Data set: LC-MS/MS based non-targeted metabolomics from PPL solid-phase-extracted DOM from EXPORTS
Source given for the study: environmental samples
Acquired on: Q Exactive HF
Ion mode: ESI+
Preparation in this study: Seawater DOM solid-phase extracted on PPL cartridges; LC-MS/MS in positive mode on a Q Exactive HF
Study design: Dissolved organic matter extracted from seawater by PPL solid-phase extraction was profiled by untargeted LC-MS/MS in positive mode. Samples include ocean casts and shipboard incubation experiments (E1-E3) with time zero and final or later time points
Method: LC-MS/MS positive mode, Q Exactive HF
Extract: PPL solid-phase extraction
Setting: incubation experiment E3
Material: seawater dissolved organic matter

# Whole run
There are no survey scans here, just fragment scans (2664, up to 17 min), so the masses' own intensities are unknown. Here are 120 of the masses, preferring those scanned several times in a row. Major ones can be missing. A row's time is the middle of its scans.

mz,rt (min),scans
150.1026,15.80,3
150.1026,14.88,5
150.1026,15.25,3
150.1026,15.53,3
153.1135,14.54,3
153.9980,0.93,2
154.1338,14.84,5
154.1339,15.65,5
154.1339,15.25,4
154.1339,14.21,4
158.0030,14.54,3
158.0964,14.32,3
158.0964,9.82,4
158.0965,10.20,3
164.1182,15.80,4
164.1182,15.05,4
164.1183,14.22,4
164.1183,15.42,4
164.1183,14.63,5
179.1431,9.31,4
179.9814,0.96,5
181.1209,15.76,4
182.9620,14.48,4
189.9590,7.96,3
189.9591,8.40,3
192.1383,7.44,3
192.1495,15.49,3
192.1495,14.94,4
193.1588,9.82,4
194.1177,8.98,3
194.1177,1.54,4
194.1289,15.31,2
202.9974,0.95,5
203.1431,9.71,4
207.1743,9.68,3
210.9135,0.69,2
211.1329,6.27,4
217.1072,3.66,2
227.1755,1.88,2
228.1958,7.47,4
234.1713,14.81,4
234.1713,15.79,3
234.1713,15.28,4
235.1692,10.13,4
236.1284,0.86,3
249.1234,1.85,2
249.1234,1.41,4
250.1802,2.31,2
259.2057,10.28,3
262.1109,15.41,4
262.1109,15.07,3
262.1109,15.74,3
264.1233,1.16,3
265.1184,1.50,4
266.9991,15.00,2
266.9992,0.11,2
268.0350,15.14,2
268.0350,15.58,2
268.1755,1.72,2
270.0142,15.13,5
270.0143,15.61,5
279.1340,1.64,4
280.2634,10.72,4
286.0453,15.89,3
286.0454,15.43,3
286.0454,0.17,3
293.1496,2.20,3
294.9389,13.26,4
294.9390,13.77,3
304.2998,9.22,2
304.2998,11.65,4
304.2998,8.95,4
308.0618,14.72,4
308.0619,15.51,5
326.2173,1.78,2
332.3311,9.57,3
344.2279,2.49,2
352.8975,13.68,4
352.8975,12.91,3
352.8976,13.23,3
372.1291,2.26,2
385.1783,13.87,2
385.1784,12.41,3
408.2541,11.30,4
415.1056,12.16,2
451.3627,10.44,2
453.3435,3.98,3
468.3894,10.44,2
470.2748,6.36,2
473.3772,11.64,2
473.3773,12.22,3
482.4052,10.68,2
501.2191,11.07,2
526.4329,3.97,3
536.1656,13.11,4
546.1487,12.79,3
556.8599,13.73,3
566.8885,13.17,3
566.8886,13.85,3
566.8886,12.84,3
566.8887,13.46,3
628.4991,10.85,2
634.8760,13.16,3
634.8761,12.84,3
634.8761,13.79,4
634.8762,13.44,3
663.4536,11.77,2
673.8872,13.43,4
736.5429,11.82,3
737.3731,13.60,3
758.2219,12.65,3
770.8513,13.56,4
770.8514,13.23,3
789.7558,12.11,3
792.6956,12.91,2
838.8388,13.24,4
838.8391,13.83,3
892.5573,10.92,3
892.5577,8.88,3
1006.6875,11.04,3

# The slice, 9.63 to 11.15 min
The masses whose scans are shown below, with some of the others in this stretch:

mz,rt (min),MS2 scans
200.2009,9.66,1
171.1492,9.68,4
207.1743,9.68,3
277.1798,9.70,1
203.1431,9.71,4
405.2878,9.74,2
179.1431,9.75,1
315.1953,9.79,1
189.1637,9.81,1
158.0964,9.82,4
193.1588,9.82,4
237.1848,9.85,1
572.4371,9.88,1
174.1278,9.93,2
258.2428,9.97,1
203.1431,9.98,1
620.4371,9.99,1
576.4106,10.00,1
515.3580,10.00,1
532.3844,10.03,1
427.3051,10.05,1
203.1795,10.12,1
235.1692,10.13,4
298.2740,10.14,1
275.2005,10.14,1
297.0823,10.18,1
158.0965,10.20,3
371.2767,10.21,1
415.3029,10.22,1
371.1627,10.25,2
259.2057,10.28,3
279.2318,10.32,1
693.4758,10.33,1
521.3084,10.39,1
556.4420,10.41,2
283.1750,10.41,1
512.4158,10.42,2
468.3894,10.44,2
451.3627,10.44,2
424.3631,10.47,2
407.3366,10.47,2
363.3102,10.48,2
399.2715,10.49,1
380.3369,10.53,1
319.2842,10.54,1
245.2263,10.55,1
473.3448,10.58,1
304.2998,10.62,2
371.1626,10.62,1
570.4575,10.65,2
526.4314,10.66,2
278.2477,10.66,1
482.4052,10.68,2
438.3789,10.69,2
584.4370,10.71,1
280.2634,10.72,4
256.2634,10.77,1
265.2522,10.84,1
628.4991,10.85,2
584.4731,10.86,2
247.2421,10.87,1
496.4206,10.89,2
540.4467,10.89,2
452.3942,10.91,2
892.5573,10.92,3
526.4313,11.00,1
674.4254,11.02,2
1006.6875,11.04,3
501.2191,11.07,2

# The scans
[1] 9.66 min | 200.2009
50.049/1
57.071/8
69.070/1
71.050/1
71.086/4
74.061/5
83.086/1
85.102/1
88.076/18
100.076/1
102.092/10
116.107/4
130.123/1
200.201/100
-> Likely Dodecanamide, CCCCCCCCCCCC(N)=O or a close isomer (C12H25NO, [M+H]+). Likely class: Fatty Acyls.
Peaks:
- 57.071 C4H9+ loss of C8H17NO
- 69.070 C5H9+ loss of C7H17NO
- 71.050 C4H7O+ loss of C8H19N
- 71.086 C5H11+ loss of C7H15NO
- 74.061 C3H8NO+ loss of C9H18
- 83.086 C6H11+ loss of C6H15NO
- 85.102 C6H13+ loss of C6H13NO
- 88.076 C4H10NO+ loss of C8H16
- 100.076 C5H10NO+ loss of C7H16
- 102.092 C5H12NO+ loss of C7H14
- 116.107 C6H14NO+ loss of C6H12
- 130.123 C7H16NO+ loss of C5H10
- 200.201 C12H26NO+ (precursor)

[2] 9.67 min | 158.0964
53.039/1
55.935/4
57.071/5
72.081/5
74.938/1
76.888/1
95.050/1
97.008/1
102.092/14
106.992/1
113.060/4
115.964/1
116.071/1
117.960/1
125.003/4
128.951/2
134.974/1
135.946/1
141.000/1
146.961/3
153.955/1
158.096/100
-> Formula: undetermined. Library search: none.

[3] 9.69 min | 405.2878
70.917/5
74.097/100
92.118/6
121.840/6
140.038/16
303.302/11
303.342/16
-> Best ion formula, uncertain: C22H42KN2O2+. This ion alone may not settle the call.
Peaks:
- 74.097 C4H12N+
- 303.302 C17H39N2O2+ loss of C5H3K

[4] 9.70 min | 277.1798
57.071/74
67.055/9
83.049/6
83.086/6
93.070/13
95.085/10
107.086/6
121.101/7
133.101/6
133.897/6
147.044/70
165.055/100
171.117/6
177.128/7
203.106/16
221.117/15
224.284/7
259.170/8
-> [M+H]+ of C17H24O3; best candidate, uncertain: 3,5-Di-tert-butyl-4-hydroxycinnamic acid, (E)-, CC(C)(C)c1cc(C=CC(=O)O)cc(C(C)(C)C)c1O.
Ranked candidates for C17H24O3 [M+H]+:
- 0.69 3,5-Di-tert-butyl-4-hydroxycinnamic acid, (E)-, CC(C)(C)c1cc(C=CC(=O)O)cc(C(C)(C)C)c1O
- 0.04 6,8-ditert-butyl-2-hydroxy-2,3-dihydrochromen-4-one, CC(C)(C)c1cc2c(c(C(C)(C)C)c1)OC(O)CC2=O
- 0.27 not listed
Peaks:
- 57.071 C4H9+
- 67.055 C5H7+
- 83.049 C5H7O+ loss of C12H18O2
- 83.086 C6H11+ loss of C11H14O3
- 93.070 C7H9+ loss of C10H16O3
- 95.085 C7H11+ loss of C10H14O3
- 107.086 C8H11+ loss of C9H14O3
- 121.101 C9H13+ loss of C8H12O3
- 133.101 C10H13+ loss of C7H12O3
- 147.044 C9H7O2+ loss of C8H18O
- 165.055 C9H9O3+ loss of C8H16
- 171.117 C13H15+ loss of C4H10O3
- 177.128 C12H17O+ loss of C5H8O2
- 221.117 C13H17O3+ loss of C4H8
- 259.170 C17H23O2+ loss of H2O

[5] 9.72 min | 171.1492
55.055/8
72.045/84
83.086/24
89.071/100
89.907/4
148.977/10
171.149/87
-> Likely formula C9H18N2O ([M+H]+, ion C9H19N2O+).
Ranked candidates for C9H18N2O [M+H]+:
- 0.14 3-Cyclohexyl-1,1-dimethylurea, CN(C)C(=O)NC1CCCCC1
- 0.86 not listed
Peaks:
- 55.055 C4H7+ loss of C5H12N2O
- 72.045 C3H6NO+ loss of C6H13N
- 83.086 C6H11+ loss of C3H8N2O
- 89.071 C3H9N2O+ loss of C6H10
- 171.149 C9H19N2O+ (precursor)

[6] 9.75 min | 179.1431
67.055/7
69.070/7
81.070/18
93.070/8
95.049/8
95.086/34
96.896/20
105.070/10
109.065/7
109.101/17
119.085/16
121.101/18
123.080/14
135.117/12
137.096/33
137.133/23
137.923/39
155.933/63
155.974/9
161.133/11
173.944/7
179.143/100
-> Likely formula C12H18O ([M+H]+, ion C12H19O+).
Peaks:
- 67.055 C5H7+ loss of C7H12O
- 69.070 C5H9+ loss of C7H10O
- 81.070 C6H9+ loss of C6H10O
- 93.070 C7H9+ loss of C5H10O
- 95.049 C6H7O+ loss of C6H12
- 95.086 C7H11+ loss of C5H8O
- 105.070 C8H9+ loss of C4H10O
- 109.065 C7H9O+ loss of C5H10
- 109.101 C8H13+ loss of C4H6O
- 119.085 C9H11+ loss of C3H8O
- 121.101 C9H13+ loss of C3H6O
- 123.080 C8H11O+ loss of C4H8
- 135.117 C10H15+ loss of C2H4O
- 137.096 C9H13O+ loss of C3H6
- 137.133 C10H17+ loss of C2H2O
- 161.133 C12H17+ loss of H2O
- 179.143 C12H19O+ (precursor)

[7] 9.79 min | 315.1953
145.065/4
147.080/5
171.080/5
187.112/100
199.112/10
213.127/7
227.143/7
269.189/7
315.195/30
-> [M+H]+ of C20H26O3; best candidate, uncertain: CC(C)c1ccc2c(c1)C(=O)CC1C(C)(C(=O)O)CCCC21C.
Ranked candidates for C20H26O3 [M+H]+:
- 0.68 CC(C)c1ccc2c(c1)C(=O)CC1C(C)(C(=O)O)CCCC21C
- 0.06 CC(C)c1ccc2c(c1)C(=O)CC1C(C)(C)CCCC21C(=O)O
- 0.05 CC(C)c1ccc2c(c1)C(=O)CC1C(C)(OC=O)CCCC21C
- 0.04 CC(C)c1ccc2c(c1)CC(=O)C1C(C)(C(=O)O)CCCC21C
- 0.04 CC(C)c1ccc2c(c1)C(=O)CC1(C)C(C(=O)O)CCCC21C
- 0.13 not listed
Peaks:
- 145.065 C10H9O+ loss of C10H18O2
- 147.080 C10H11O+ loss of C10H16O2
- 171.080 C12H11O+ loss of C8H16O2
- 187.112 C13H15O+ loss of C7H12O2
- 199.112 C14H15O+ loss of C6H12O2
- 213.127 C15H17O+ loss of C5H10O2
- 227.143 C16H19O+ loss of C4H8O2
- 315.195 C20H27O3+ (precursor)

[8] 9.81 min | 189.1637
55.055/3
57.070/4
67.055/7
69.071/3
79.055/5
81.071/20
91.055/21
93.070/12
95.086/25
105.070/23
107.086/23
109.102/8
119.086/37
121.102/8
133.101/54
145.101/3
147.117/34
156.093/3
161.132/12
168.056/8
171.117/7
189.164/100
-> Ion formula C14H21+; adduct and structure open.
Peaks:
- 55.055 C4H7+ loss of C10H14
- 57.070 C4H9+ loss of C10H12
- 67.055 C5H7+ loss of C9H14
- 69.071 C5H9+ loss of C9H12
- 79.055 C6H7+ loss of C8H14
- 81.071 C6H9+ loss of C8H12
- 91.055 C7H7+ loss of C7H14
- 93.070 C7H9+ loss of C7H12
- 95.086 C7H11+ loss of C7H10
- 105.070 C8H9+ loss of C6H12
- 107.086 C8H11+ loss of C6H10
- 109.102 C8H13+ loss of C6H8
- 119.086 C9H11+ loss of C5H10
- 121.102 C9H13+ loss of C5H8
- 133.101 C10H13+ loss of C4H8
- 145.101 C11H13+ loss of C3H8
- 147.117 C11H15+ loss of C3H6
- 161.132 C12H17+ loss of C2H4
- 189.164 C14H21+ (precursor)

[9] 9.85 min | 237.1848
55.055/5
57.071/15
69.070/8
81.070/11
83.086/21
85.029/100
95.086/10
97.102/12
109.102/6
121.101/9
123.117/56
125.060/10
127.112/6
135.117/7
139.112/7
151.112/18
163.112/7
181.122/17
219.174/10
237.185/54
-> Ion formula C15H25O2+; adduct and structure open.
Peaks:
- 55.055 C4H7+ loss of C11H18O2
- 57.071 C4H9+ loss of C11H16O2
- 69.070 C5H9+ loss of C10H16O2
- 81.070 C6H9+ loss of C9H16O2
- 83.086 C6H11+ loss of C9H14O2
- 85.029 C4H5O2+ loss of C11H20
- 95.086 C7H11+ loss of C8H14O2
- 97.102 C7H13+ loss of C8H12O2
- 109.102 C8H13+ loss of C7H12O2
- 121.101 C9H13+ loss of C6H12O2
- 123.117 C9H15+ loss of C6H10O2
- 125.060 C7H9O2+ loss of C8H16
- 127.112 C8H15O+ loss of C7H10O
- 135.117 C10H15+ loss of C5H10O2
- 139.112 C9H15O+ loss of C6H10O
- 151.112 C10H15O+ loss of C5H10O
- 163.112 C11H15O+ loss of C4H10O
- 181.122 C11H17O2+ loss of C4H8
- 219.174 C15H23O+ loss of H2O
- 237.185 C15H25O2+ (precursor)

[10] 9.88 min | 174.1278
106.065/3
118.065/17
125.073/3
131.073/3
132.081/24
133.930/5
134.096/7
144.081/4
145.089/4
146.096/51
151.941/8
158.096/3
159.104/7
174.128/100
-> Ion formula C12H16N+; adduct and structure open.
Peaks:
- 106.065 C7H8N+ loss of C5H8
- 118.065 C8H8N+ loss of C4H8
- 132.081 C9H10N+ loss of C3H6
- 134.096 C9H12N+ loss of C3H4
- 144.081 C10H10N+ loss of C2H6
- 146.096 C10H12N+ loss of C2H4
- 158.096 C11H12N+ loss of CH4
- 159.104 C11H13N+•
- 174.128 C12H16N+ (precursor)

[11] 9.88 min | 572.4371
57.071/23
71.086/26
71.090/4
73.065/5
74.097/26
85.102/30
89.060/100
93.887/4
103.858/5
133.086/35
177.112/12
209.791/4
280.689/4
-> Ion formula C28H62NO10+; adduct and structure open. Likely class: Organooxygen compounds.
Peaks:
- 57.071 C4H9+
- 71.086 C5H11+
- 73.065 C4H9O+
- 85.102 C6H13+
- 89.060 C4H9O2+
- 133.086 C6H13O3+
- 177.112 C8H17O4+

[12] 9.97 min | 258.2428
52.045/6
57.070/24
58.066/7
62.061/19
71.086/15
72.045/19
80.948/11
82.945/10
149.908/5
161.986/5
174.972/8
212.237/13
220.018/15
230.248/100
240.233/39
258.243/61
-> Likely formula C15H31NO2 ([M+H]+, ion C15H32NO2+).
Ranked candidates for C15H31NO2 [M+H]+:
- 0.20 CCCCCCCCCCCCN(C=O)CCO (in silico)
- 0.80 not listed
Peaks:
- 57.070 C4H9+
- 58.066 C3H8N+
- 62.061 C2H8NO+ loss of C13H24O
- 71.086 C5H11+ loss of C10H21NO2
- 72.045 C3H6NO+ loss of C12H26O
- 230.248 C14H32NO+ loss of CO
- 240.233 C15H30NO+ loss of H2O
- 258.243 C15H32NO2+ (precursor)

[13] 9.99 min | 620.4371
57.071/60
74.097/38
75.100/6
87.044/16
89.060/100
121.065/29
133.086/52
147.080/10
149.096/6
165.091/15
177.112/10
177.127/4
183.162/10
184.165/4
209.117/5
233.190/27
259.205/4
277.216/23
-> Ion formula C32H62NO10+; adduct and structure open.
Peaks:
- 57.071 C4H9+
- 87.044 C4H7O2+
- 89.060 C4H9O2+
- 121.065 C8H9O+
- 133.086 C6H13O3+
- 147.080 C10H11O+
- 149.096 C10H13O+
- 165.091 C10H13O2+
- 177.112 C8H17O4+
- 177.127 C12H17O+
- 277.216 C18H29O2+

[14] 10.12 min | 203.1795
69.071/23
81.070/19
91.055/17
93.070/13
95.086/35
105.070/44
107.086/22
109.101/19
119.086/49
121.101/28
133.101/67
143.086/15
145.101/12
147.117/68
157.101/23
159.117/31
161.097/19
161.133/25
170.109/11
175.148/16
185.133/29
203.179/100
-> Ion formula C15H23+; adduct and structure open.
Peaks:
- 69.071 C5H9+ loss of C10H14
- 81.070 C6H9+ loss of C9H14
- 91.055 C7H7+ loss of C8H16
- 93.070 C7H9+ loss of C8H14
- 95.086 C7H11+ loss of C8H12
- 105.070 C8H9+ loss of C7H14
- 107.086 C8H11+ loss of C7H12
- 109.101 C8H13+ loss of C7H10
- 119.086 C9H11+ loss of C6H12
- 121.101 C9H13+ loss of C6H10
- 133.101 C10H13+ loss of C5H10
- 145.101 C11H13+ loss of C4H10
- 147.117 C11H15+ loss of C4H8
- 159.117 C12H15+ loss of C3H8
- 161.133 C12H17+ loss of C3H6
- 175.148 C13H19+ loss of C2H4
- 203.179 C15H23+ (precursor)

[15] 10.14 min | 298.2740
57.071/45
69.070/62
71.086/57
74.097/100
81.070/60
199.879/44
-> Ion formula C18H36NO2+; adduct and structure open.
Peaks:
- 57.071 C4H9+
- 69.070 C5H9+
- 71.086 C5H11+
- 74.097 C4H12N+
- 81.070 C6H9+

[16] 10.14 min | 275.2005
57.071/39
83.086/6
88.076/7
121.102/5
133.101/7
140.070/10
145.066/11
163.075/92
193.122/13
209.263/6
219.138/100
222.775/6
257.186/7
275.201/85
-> Likely formula C18H26O2 ([M+H]+, ion C18H27O2+).
Ranked candidates for C18H26O2 [M+H]+:
- 0.20 4-(3,5-ditert-butyl-4-hydroxyphenyl)but-3-en-2-one, CC(=O)C=Cc1cc(C(C)(C)C)c(O)c(C(C)(C)C)c1
- 0.15 3-(3,5-ditert-butyl-4-hydroxyphenyl)-2-methylprop-2-enal, CC(C=O)=Cc1cc(C(C)(C)C)c(O)c(C(C)(C)C)c1
- 0.65 not listed
Peaks:
- 57.071 C4H9+
- 83.086 C6H11+ loss of C12H16O2
- 121.102 C9H13+ loss of C9H14O2
- 133.101 C10H13+ loss of C8H14O2
- 145.066 C10H9O+ loss of C8H18O
- 163.075 C10H11O2+ loss of C8H16
- 219.138 C14H19O2+ loss of C4H8
- 275.201 C18H27O2+ (precursor)

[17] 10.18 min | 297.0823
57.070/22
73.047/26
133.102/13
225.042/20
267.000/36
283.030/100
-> Likely iron adduct ion: FeC10H25O4S+.

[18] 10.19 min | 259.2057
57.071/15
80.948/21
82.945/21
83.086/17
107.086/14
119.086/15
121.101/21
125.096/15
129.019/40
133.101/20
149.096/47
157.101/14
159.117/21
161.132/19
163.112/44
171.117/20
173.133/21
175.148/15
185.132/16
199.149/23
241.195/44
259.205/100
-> Ion formula C18H27O+; adduct and structure open.
Peaks:
- 57.071 C4H9+
- 83.086 C6H11+ loss of C12H16O
- 107.086 C8H11+ loss of C10H16O
- 119.086 C9H11+ loss of C9H16O
- 121.101 C9H13+ loss of C9H14O
- 125.096 C8H13O+ loss of C10H14
- 133.101 C10H13+ loss of C8H14O
- 149.096 C10H13O+ loss of C8H14
- 157.101 C12H13+ loss of C6H14O
- 159.117 C12H15+ loss of C6H12O
- 161.132 C12H17+ loss of C6H10O
- 163.112 C11H15O+ loss of C7H12
- 171.117 C13H15+ loss of C5H12O
- 173.133 C13H17+ loss of C5H10O
- 175.148 C13H19+ loss of C5H8O
- 185.132 C14H17+ loss of C4H10O
- 199.149 C15H19+ loss of C3H8O
- 241.195 C18H25+ loss of H2O
- 259.205 C18H27O+ (precursor)

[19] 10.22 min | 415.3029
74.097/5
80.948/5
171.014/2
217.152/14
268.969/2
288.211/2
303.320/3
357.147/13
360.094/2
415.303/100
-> Ion formula C21H44NaO6+; adduct and structure open. This ion alone may not settle the call.

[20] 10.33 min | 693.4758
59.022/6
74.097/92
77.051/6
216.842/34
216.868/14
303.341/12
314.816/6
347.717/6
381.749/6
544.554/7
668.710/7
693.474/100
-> Ion formula C34H70NaO12+; adduct and structure open. This ion alone may not settle the call. Some main peaks are unassigned, so the spectrum may be mixed.

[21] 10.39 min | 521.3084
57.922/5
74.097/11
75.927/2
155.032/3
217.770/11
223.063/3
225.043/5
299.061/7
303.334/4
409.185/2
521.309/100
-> Ion formula C27H46NaO8+; adduct and structure open. This ion alone may not settle the call.

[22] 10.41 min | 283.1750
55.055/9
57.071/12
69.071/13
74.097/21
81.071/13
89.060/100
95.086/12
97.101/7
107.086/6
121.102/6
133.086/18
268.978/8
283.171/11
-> Likely Hexaethylene glycol, OCCOCCOCCOCCOCCOCCO (C12H26O7, [M+H]+).
Ranked candidates for C12H26O7 [M+H]+:
- 0.89 Hexaethylene glycol, OCCOCCOCCOCCOCCOCCO
- 0.11 not listed
Peaks:
- 55.055 C4H7+
- 57.071 C4H9+
- 69.071 C5H9+
- 81.071 C6H9+
- 89.060 C4H9O2+ loss of C8H18O5
- 95.086 C7H11+
- 97.101 C7H13+
- 107.086 C8H11+
- 121.102 C9H13+
- 133.086 C6H13O3+ loss of C6H14O4

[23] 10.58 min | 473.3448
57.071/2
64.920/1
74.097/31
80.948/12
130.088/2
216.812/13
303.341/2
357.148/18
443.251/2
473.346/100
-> Ion formula C24H50NaO7+; adduct and structure open. This ion alone may not settle the call.

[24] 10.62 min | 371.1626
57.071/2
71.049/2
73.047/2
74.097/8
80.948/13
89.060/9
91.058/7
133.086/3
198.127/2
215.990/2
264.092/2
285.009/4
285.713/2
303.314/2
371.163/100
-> Likely siloxane background ion. This scan alone may not settle the call.

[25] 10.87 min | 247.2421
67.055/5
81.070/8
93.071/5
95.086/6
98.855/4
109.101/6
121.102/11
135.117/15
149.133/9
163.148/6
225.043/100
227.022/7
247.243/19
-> Ion formula C18H31+; adduct and structure open. Some main peaks are unassigned, so the spectrum may be mixed.

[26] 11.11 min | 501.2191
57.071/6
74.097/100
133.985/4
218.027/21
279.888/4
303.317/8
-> Low-mass fragments fit 74.097 C4H12N+, 57.071 C4H9+. Formula: undetermined. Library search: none.

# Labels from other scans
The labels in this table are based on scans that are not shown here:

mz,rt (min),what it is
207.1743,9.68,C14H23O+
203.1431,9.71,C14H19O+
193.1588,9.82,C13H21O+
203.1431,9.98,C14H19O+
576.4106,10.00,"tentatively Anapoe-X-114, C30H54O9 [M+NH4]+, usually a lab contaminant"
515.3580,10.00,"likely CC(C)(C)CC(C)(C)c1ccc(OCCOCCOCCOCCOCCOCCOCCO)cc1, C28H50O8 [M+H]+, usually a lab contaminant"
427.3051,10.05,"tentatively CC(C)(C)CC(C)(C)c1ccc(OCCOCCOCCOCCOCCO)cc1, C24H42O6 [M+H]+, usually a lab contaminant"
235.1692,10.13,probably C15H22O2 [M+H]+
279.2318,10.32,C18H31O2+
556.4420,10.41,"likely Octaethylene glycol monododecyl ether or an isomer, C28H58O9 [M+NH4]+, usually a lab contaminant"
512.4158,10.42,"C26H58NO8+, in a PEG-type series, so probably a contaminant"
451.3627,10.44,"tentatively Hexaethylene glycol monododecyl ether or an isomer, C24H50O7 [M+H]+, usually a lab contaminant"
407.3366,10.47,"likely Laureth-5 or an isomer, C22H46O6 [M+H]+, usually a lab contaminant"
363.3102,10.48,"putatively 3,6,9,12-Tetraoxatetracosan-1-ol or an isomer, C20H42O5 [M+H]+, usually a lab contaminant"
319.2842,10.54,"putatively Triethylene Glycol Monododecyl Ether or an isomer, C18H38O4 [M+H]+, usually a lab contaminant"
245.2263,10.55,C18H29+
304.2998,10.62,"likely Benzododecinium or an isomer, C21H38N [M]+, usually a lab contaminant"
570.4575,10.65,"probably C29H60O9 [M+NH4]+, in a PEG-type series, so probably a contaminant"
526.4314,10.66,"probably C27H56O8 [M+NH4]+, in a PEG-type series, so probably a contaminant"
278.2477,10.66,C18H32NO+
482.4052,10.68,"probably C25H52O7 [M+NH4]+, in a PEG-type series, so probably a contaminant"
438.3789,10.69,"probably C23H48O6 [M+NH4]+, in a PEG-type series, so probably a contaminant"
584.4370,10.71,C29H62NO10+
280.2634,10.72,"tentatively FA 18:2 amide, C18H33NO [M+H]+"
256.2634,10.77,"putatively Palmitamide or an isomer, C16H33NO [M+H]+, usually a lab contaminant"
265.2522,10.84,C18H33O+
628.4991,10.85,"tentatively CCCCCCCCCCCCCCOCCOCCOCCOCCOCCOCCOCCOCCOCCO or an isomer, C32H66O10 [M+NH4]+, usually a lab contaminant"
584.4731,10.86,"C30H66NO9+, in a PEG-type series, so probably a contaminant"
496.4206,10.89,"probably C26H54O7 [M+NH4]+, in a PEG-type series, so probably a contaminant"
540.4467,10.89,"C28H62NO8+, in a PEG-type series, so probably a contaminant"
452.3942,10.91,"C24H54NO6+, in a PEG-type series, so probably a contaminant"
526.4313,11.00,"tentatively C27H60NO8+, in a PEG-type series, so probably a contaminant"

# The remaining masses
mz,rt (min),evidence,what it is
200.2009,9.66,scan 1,"likely Dodecanamide or an isomer, C12H25NO [M+H]+, usually a lab contaminant"
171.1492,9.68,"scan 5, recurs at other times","probably C9H18N2O [M+H]+ (perhaps background, or a peak's tail)"
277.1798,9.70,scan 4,"tentatively 3,5-Di-tert-butyl-4-hydroxycinnamic acid, (E)-, C17H24O3 [M+H]+, usually a lab contaminant"
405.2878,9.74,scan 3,tentatively C22H42KN2O2+
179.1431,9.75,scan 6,probably C12H18O [M+H]+
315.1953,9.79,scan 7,"tentatively CC(C)c1ccc2c(c1)C(=O)CC1C(C)(C(=O)O)CCCC21C, C20H26O3 [M+H]+"
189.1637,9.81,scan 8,C14H21+
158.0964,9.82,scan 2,not assigned
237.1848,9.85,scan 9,C15H25O2+
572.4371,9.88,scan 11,C28H62NO10+
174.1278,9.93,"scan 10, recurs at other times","C12H16N+ (perhaps background, or a peak's tail)"
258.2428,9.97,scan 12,probably C15H31NO2 [M+H]+
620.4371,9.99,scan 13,"C32H62NO10+, in a PEG-type series, so probably a contaminant"
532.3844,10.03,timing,"probably [M+NH4]+ of the molecule that gives 515.3580 (C28H50O8), usually a lab contaminant"
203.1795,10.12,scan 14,C15H23+
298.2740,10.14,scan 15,C18H36NO2+
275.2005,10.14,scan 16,probably C18H26O2 [M+H]+
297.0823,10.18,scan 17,probably an iron adduct ion
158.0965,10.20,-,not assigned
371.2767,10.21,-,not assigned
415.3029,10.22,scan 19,probably C21H44NaO6+
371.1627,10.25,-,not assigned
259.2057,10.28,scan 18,C18H27O+
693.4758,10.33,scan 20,probably C34H70NaO12+ (the spectrum may be mixed)
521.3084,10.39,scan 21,probably C27H46NaO8+
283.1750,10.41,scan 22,"likely Hexaethylene glycol, C12H26O7 [M+H]+, usually a lab contaminant"
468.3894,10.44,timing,"probably [M+NH4]+ of the molecule that gives 451.3627 (tentatively Hexaethylene glycol monododecyl ether or an isomer), usually a lab contaminant"
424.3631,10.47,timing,"probably [M+NH4]+ of the molecule that gives 407.3366 (likely Laureth-5 or an isomer), usually a lab contaminant"
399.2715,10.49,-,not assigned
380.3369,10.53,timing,"probably [M+NH4]+ of the molecule that gives 363.3102 (putatively 3,6,9,12-Tetraoxatetracosan-1-ol or an isomer), usually a lab contaminant"
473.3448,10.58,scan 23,probably C24H50NaO7+
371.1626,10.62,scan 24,probably a siloxane background ion
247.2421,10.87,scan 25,probably C18H31+ (the spectrum may be mixed)
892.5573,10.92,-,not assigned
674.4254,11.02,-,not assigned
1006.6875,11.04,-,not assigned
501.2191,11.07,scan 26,not assigned

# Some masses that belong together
- At 10.00 min, 2 masses probably come from one molecule, likely CC(C)(C)CC(C)(C)c1ccc(OCCOCCOCCOCCOCCOCCOCCO)cc1 (C28H50O8), usually a lab contaminant: 515.3580 [M+H]+ and 532.3844 [M+NH4]+.
- At 10.44 min, 2 masses probably come from one molecule, tentatively Hexaethylene glycol monododecyl ether or an isomer (C24H50O7), usually a lab contaminant: 451.3627 [M+H]+ and 468.3894 [M+NH4]+.
- At 10.47 min, 2 masses probably come from one molecule, likely Laureth-5 or an isomer (C22H46O6), usually a lab contaminant: 407.3366 [M+H]+ and 424.3631 [M+NH4]+.
- At 10.48 min, 2 masses probably come from one molecule, putatively 3,6,9,12-Tetraoxatetracosan-1-ol or an isomer (C20H42O5), usually a lab contaminant: 363.3102 [M+H]+ and 380.3369 [M+NH4]+.